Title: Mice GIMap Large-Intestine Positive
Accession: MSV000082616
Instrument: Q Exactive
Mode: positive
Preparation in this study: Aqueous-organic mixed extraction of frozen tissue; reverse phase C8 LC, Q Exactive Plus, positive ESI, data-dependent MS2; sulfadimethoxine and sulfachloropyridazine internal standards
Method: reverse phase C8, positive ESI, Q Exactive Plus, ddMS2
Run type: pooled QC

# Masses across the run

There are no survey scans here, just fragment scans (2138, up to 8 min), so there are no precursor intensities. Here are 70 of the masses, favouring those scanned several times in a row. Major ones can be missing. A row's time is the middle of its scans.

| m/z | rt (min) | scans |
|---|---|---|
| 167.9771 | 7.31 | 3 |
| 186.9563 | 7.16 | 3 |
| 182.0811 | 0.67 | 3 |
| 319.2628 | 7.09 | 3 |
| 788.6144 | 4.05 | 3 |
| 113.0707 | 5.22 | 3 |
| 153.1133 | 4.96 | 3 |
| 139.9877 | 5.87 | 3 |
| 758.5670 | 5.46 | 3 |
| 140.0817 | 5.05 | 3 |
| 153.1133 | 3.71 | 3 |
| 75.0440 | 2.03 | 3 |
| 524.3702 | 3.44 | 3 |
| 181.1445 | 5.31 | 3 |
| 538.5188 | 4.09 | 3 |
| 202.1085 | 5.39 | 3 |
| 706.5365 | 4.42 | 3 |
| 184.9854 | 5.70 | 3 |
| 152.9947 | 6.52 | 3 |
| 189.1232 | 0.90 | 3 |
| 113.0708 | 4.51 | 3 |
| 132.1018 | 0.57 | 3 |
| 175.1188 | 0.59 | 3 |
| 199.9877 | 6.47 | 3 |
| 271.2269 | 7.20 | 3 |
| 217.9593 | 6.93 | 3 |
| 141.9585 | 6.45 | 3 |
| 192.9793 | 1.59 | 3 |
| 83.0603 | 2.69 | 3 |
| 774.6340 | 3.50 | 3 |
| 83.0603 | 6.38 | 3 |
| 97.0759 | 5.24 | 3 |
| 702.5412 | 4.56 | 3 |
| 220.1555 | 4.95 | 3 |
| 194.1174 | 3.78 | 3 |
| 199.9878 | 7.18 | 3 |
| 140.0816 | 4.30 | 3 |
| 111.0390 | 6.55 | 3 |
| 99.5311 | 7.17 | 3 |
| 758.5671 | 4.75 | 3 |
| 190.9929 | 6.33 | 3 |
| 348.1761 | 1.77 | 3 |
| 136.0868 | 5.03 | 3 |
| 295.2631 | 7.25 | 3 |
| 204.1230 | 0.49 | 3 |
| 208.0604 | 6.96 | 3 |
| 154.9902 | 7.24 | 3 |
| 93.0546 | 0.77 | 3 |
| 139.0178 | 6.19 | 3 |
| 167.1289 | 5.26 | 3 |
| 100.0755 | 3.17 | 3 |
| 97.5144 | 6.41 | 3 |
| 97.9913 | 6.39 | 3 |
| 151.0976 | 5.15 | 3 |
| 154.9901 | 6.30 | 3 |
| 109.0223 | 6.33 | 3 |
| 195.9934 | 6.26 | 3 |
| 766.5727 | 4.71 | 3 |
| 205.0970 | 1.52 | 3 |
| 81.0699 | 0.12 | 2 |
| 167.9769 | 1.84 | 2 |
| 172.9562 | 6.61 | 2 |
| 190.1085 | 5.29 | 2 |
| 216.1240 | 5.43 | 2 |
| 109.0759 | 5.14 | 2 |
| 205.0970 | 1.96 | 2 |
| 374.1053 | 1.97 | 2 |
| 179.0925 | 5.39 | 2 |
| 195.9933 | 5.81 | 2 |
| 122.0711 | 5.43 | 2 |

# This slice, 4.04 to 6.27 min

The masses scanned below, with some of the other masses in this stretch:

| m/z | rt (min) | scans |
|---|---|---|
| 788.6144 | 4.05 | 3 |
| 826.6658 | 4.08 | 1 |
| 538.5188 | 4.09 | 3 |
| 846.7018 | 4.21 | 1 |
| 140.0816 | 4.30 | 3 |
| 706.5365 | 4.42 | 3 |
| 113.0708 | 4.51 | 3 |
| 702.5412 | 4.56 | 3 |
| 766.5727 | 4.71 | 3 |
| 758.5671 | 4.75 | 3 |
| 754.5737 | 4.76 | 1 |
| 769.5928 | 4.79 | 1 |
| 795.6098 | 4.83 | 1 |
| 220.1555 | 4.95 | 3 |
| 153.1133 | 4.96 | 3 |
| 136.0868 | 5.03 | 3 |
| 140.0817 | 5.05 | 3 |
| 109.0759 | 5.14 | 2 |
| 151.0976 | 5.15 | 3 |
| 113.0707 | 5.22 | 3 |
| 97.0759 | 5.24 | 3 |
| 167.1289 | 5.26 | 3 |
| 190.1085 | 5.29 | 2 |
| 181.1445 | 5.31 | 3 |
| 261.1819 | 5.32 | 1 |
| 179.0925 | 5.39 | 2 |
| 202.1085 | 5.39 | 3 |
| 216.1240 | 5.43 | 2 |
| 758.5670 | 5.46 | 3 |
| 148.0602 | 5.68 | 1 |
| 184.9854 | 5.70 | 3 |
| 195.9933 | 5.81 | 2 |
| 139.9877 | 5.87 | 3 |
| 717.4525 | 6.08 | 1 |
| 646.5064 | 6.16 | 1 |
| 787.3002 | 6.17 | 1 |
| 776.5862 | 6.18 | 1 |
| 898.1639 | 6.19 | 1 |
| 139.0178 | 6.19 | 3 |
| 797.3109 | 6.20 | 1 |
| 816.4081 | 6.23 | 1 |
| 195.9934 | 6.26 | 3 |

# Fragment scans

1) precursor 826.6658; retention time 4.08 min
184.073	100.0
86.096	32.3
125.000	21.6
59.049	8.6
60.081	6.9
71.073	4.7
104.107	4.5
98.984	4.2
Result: Ion formula probably C46H94NNaO7P+. Confidence 0.86. Likely class: Glycerophospholipids. This ion alone may not settle the call.
Assigned peaks:
- 104.107 C5H14NO+
- 86.096 C5H12N+
- 60.081 C3H10N+
- 59.049 C3H7O+

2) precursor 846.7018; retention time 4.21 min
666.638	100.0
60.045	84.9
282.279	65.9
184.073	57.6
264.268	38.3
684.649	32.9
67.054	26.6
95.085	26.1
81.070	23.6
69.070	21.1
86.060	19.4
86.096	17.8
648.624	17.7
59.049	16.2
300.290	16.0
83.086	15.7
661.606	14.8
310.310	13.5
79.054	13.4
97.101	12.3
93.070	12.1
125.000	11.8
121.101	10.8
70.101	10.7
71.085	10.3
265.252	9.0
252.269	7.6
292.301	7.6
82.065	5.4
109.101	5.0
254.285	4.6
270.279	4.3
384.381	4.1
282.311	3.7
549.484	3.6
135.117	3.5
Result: Precursor loses C6H10O5 to 684.649, C6H12O6 to 666.638. Low-mass fragments fit 121.101 C9H13+, 97.101 C7H13+, 95.085 C7H11+, 93.070 C7H9+, 86.096 C5H12N+, 86.060 C4H8NO+, 83.086 C6H11+, 82.065 C5H8N+, 81.070 C6H9+, 79.054 C6H7+, 71.085 C5H11+, 69.070 C5H9+, 67.054 C5H7+, 60.045 C2H6NO+, 59.049 C3H7O+. No confident formula. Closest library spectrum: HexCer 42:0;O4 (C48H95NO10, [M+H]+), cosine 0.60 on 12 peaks; too weak to name it.

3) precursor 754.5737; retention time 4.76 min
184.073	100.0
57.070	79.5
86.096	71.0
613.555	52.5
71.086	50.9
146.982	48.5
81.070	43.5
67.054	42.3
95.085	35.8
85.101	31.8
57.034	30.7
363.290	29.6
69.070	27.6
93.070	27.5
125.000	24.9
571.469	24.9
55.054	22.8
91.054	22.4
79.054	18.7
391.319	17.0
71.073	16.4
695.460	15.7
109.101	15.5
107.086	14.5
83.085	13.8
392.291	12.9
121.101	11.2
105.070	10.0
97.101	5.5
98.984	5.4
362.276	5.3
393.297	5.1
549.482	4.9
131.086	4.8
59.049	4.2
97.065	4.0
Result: Ion formula probably C43H81NO7P+. Confidence 0.70.
Assigned peaks:
- 613.555 C41H73O3+
- 392.291 C20H43NO4P+
- 363.290 C23H39O3+
- 184.073 C5H15NO4P+
- 131.086 C10H11+
- 125.000 C2H6O4P+
- 121.101 C9H13+
- 109.101 C8H13+
- 107.086 C8H11+
- 105.070 C8H9+
- 98.984 H4O4P+
- 97.101 C7H13+
- 97.065 C6H9O+
- 95.085 C7H11+
- 93.070 C7H9+
- 91.054 C7H7+
- 86.096 C5H12N+
- 85.101 C6H13+
- 83.085 C6H11+
- 81.070 C6H9+
- 79.054 C6H7+
- 71.086 C5H11+
- 69.070 C5H9+
- 67.054 C5H7+
- 59.049 C3H7O+
- 57.070 C4H9+
- 57.034 C3H5O+
- 55.054 C4H7+

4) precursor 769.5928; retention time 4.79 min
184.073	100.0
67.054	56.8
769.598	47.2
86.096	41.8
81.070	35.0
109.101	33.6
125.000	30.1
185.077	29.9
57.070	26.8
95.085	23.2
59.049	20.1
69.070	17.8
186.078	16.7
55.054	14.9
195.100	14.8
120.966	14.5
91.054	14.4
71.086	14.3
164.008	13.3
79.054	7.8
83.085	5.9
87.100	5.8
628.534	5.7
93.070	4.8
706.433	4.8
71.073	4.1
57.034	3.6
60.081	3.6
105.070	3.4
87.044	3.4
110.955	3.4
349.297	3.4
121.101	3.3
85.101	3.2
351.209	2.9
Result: Probably PC O-36:4, C44H82NO7P, as [M+H]+. What was isolated is the M+1 isotope of that ion. Confidence 0.82.

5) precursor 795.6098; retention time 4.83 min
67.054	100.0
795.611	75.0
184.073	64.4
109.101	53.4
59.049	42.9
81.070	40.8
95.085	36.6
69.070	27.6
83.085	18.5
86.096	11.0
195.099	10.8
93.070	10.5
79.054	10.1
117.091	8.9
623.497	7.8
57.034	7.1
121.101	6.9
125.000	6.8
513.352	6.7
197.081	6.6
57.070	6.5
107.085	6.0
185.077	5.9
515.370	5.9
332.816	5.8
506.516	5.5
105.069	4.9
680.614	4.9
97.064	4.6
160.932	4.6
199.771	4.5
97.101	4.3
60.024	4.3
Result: Low-mass fragments fit 121.101 C9H13+, 117.091 C6H13O2+, 109.101 C8H13+, 107.085 C8H11+, 95.085 C7H11+, 93.070 C7H9+, 86.096 C5H12N+, 83.085 C6H11+, 81.070 C6H9+, 79.054 C6H7+, 69.070 C5H9+, 67.054 C5H7+, 59.049 C3H7O+, 57.070 C4H9+, 57.034 C3H5O+. No confident formula. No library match.

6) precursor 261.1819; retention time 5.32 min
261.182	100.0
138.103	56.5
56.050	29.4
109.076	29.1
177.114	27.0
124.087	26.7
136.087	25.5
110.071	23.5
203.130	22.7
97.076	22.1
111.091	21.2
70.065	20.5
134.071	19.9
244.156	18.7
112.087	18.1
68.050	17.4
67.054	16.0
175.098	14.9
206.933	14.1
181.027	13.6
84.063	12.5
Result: C13H21N6+; most likely C13H20N6 as [M+H]+. No structure assigned. Confidence 0.83.
Assigned peaks:
- 261.182 C13H21N6+ precursor
- 244.156 C13H18N5+
- 203.130 C11H15N4+
- 175.098 C9H11N4+
- 138.103 C7H12N3+
- 136.087 C7H10N3+
- 134.071 C7H8N3+
- 124.087 C6H10N3+
- 112.087 C5H10N3+
- 111.091 C6H11N2+
- 110.071 C5H8N3+
- 109.076 C6H9N2+
- 97.076 C5H9N2+
- 70.065 C4H8N+
- 68.050 C4H6N+
- 67.054 C5H7+
- 56.050 C3H6N+

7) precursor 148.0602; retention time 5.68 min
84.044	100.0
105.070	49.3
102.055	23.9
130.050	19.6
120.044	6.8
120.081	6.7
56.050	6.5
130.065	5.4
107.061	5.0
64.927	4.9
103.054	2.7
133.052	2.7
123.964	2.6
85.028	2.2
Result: Likely glutamic acid, NC(CCC(=O)O)C(=O)O (C5H9NO4, [M+H]+). Confidence 0.88. Likely class: Carboxylic acids and derivatives. A better scan would help confirm this.
Ranked candidates for C5H9NO4 [M+H]+:
- glutamic acid, NC(CCC(=O)O)C(=O)O (88%)
- other (12%)
Assigned peaks:
- 130.050 C5H8NO3+
- 102.055 C4H8NO2+
- 84.044 C4H6NO+
- 56.050 C3H6N+

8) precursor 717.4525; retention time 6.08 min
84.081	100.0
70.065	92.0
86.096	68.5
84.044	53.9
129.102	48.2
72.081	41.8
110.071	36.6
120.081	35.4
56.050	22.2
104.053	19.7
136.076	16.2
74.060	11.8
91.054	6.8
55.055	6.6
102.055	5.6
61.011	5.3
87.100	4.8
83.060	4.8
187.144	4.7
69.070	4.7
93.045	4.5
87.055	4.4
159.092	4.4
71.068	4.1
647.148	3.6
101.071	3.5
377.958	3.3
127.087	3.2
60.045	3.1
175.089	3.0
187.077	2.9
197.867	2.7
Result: Low-mass fragments fit 136.076 C8H10NO+, 129.102 C6H13N2O+, 120.081 C8H10N+, 110.071 C5H8N3+, 102.055 C4H8NO2+, 91.054 C7H7+, 86.096 C5H12N+, 84.081 C5H10N+, 84.044 C4H6NO+, 74.060 C3H8NO+, 72.081 C4H10N+, 70.065 C4H8N+, 56.050 C3H6N+, 55.055 C4H7+. No confident formula. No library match.

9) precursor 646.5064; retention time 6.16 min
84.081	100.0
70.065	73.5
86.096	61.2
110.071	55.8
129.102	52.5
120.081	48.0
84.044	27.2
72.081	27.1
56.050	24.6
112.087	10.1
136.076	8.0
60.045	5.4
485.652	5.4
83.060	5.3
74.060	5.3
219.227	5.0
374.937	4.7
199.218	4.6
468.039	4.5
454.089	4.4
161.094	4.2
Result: Low-mass fragments fit 136.076 C8H10NO+, 129.102 C6H13N2O+, 120.081 C8H10N+, 112.087 C5H10N3+, 110.071 C5H8N3+, 86.096 C5H12N+, 84.081 C5H10N+, 84.044 C4H6NO+, 83.060 C4H7N2+, 74.060 C3H8NO+, 72.081 C4H10N+, 70.065 C4H8N+, 60.045 C2H6NO+, 56.050 C3H6N+. No confident formula. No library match.

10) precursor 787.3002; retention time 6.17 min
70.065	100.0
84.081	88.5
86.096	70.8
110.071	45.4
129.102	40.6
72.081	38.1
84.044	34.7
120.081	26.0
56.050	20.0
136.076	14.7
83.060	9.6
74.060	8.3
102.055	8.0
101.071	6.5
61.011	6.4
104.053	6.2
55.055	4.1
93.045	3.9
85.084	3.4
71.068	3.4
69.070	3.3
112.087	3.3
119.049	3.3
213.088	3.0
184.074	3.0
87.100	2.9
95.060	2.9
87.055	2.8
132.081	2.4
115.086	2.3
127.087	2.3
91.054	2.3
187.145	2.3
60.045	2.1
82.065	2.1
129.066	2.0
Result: Low-mass fragments fit 136.076 C8H10NO+, 129.102 C6H13N2O+, 120.081 C8H10N+, 110.071 C5H8N3+, 102.055 C4H8NO2+, 101.071 C4H9N2O+, 86.096 C5H12N+, 84.081 C5H10N+, 84.044 C4H6NO+, 83.060 C4H7N2+, 74.060 C3H8NO+, 72.081 C4H10N+, 70.065 C4H8N+, 56.050 C3H6N+. No confident formula. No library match.

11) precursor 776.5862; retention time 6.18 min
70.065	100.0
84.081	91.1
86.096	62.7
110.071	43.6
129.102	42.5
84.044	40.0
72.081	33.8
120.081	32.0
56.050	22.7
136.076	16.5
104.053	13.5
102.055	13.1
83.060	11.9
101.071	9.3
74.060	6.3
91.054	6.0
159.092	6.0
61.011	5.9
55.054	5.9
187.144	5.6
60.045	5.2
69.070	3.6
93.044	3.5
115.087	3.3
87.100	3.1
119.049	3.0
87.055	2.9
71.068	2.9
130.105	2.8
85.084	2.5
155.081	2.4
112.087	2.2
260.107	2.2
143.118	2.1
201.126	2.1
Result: Low-mass fragments fit 159.092 C10H11N2+, 136.076 C8H10NO+, 129.102 C6H13N2O+, 120.081 C8H10N+, 110.071 C5H8N3+, 102.055 C4H8NO2+, 101.071 C4H9N2O+, 91.054 C7H7+, 86.096 C5H12N+, 84.081 C5H10N+, 84.044 C4H6NO+, 83.060 C4H7N2+, 74.060 C3H8NO+, 72.081 C4H10N+, 70.065 C4H8N+, 60.045 C2H6NO+, 56.050 C3H6N+, 55.054 C4H7+. No confident formula. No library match.

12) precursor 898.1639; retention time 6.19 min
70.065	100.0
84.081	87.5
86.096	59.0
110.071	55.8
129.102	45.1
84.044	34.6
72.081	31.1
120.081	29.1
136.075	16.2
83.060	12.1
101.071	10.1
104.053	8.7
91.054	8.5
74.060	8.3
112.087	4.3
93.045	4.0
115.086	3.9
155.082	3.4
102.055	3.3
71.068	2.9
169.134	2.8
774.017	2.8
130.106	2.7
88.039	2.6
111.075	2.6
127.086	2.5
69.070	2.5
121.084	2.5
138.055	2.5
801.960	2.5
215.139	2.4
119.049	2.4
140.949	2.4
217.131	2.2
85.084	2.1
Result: Low-mass fragments fit 136.075 C8H10NO+, 129.102 C6H13N2O+, 120.081 C8H10N+, 110.071 C5H8N3+, 101.071 C4H9N2O+, 91.054 C7H7+, 86.096 C5H12N+, 84.081 C5H10N+, 84.044 C4H6NO+, 83.060 C4H7N2+, 74.060 C3H8NO+, 72.081 C4H10N+, 70.065 C4H8N+. No confident formula. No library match.

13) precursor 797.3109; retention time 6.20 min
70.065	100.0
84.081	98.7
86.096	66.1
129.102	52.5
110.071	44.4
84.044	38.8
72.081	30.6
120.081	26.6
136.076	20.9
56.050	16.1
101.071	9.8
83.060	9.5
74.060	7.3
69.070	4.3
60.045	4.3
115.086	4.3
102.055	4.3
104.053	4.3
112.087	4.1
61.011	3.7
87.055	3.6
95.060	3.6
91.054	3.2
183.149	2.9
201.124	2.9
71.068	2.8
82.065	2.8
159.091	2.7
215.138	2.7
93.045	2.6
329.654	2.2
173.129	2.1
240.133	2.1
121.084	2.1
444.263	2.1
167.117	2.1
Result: Low-mass fragments fit 136.076 C8H10NO+, 129.102 C6H13N2O+, 120.081 C8H10N+, 110.071 C5H8N3+, 101.071 C4H9N2O+, 86.096 C5H12N+, 84.081 C5H10N+, 84.044 C4H6NO+, 83.060 C4H7N2+, 74.060 C3H8NO+, 72.081 C4H10N+, 70.065 C4H8N+, 56.050 C3H6N+. No confident formula. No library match.

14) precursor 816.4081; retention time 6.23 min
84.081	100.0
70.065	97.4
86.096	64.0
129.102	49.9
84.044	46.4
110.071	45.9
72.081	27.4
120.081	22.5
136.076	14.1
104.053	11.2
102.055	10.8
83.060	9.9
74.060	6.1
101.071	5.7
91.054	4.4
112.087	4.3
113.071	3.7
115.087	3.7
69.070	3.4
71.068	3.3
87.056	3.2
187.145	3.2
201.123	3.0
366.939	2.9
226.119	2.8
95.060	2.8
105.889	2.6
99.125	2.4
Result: Low-mass fragments fit 136.076 C8H10NO+, 129.102 C6H13N2O+, 120.081 C8H10N+, 110.071 C5H8N3+, 102.055 C4H8NO2+, 101.071 C4H9N2O+, 86.096 C5H12N+, 84.081 C5H10N+, 84.044 C4H6NO+, 83.060 C4H7N2+, 74.060 C3H8NO+, 72.081 C4H10N+, 70.065 C4H8N+. No confident formula. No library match.

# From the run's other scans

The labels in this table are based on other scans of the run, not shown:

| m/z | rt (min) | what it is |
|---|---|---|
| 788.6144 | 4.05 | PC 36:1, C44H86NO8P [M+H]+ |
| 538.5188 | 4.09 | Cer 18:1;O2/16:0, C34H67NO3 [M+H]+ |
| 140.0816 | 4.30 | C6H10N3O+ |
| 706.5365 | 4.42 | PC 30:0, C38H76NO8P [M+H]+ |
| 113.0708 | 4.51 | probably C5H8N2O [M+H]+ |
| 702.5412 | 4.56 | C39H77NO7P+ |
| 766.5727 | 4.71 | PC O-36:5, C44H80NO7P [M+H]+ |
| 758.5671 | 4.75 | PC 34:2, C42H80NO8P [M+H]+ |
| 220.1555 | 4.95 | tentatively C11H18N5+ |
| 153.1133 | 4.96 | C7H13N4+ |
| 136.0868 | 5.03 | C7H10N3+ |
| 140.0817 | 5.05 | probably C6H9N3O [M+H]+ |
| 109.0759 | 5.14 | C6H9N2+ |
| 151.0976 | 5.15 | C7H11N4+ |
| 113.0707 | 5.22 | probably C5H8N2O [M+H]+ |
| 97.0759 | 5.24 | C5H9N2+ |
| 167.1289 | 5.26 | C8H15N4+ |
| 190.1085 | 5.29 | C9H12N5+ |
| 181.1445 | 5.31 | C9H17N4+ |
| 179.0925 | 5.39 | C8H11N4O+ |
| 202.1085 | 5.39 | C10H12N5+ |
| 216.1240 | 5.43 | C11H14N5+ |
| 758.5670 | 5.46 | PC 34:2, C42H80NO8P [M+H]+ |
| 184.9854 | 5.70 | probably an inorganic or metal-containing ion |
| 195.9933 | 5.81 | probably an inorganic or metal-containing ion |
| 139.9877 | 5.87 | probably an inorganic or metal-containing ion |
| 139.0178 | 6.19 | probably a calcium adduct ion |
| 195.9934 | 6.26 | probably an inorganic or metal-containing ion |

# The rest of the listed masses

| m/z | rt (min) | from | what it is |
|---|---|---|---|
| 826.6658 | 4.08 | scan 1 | tentatively C46H94NNaO7P+ |
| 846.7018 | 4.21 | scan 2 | unassigned |
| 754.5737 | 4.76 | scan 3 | tentatively C43H81NO7P+ |
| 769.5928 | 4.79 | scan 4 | perhaps an isotope peak of C44H83NO7P+ |
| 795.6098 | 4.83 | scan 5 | unassigned |
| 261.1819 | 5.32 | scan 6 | probably C13H20N6 [M+H]+ |
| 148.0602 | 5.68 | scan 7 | likely glutamic acid, C5H9NO4 [M+H]+ |
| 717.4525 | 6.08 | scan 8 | unassigned |
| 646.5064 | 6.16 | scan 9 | unassigned |
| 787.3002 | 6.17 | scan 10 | unassigned |
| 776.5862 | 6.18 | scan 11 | unassigned |
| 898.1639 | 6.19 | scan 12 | unassigned |
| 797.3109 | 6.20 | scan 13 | unassigned |
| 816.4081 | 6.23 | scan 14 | unassigned |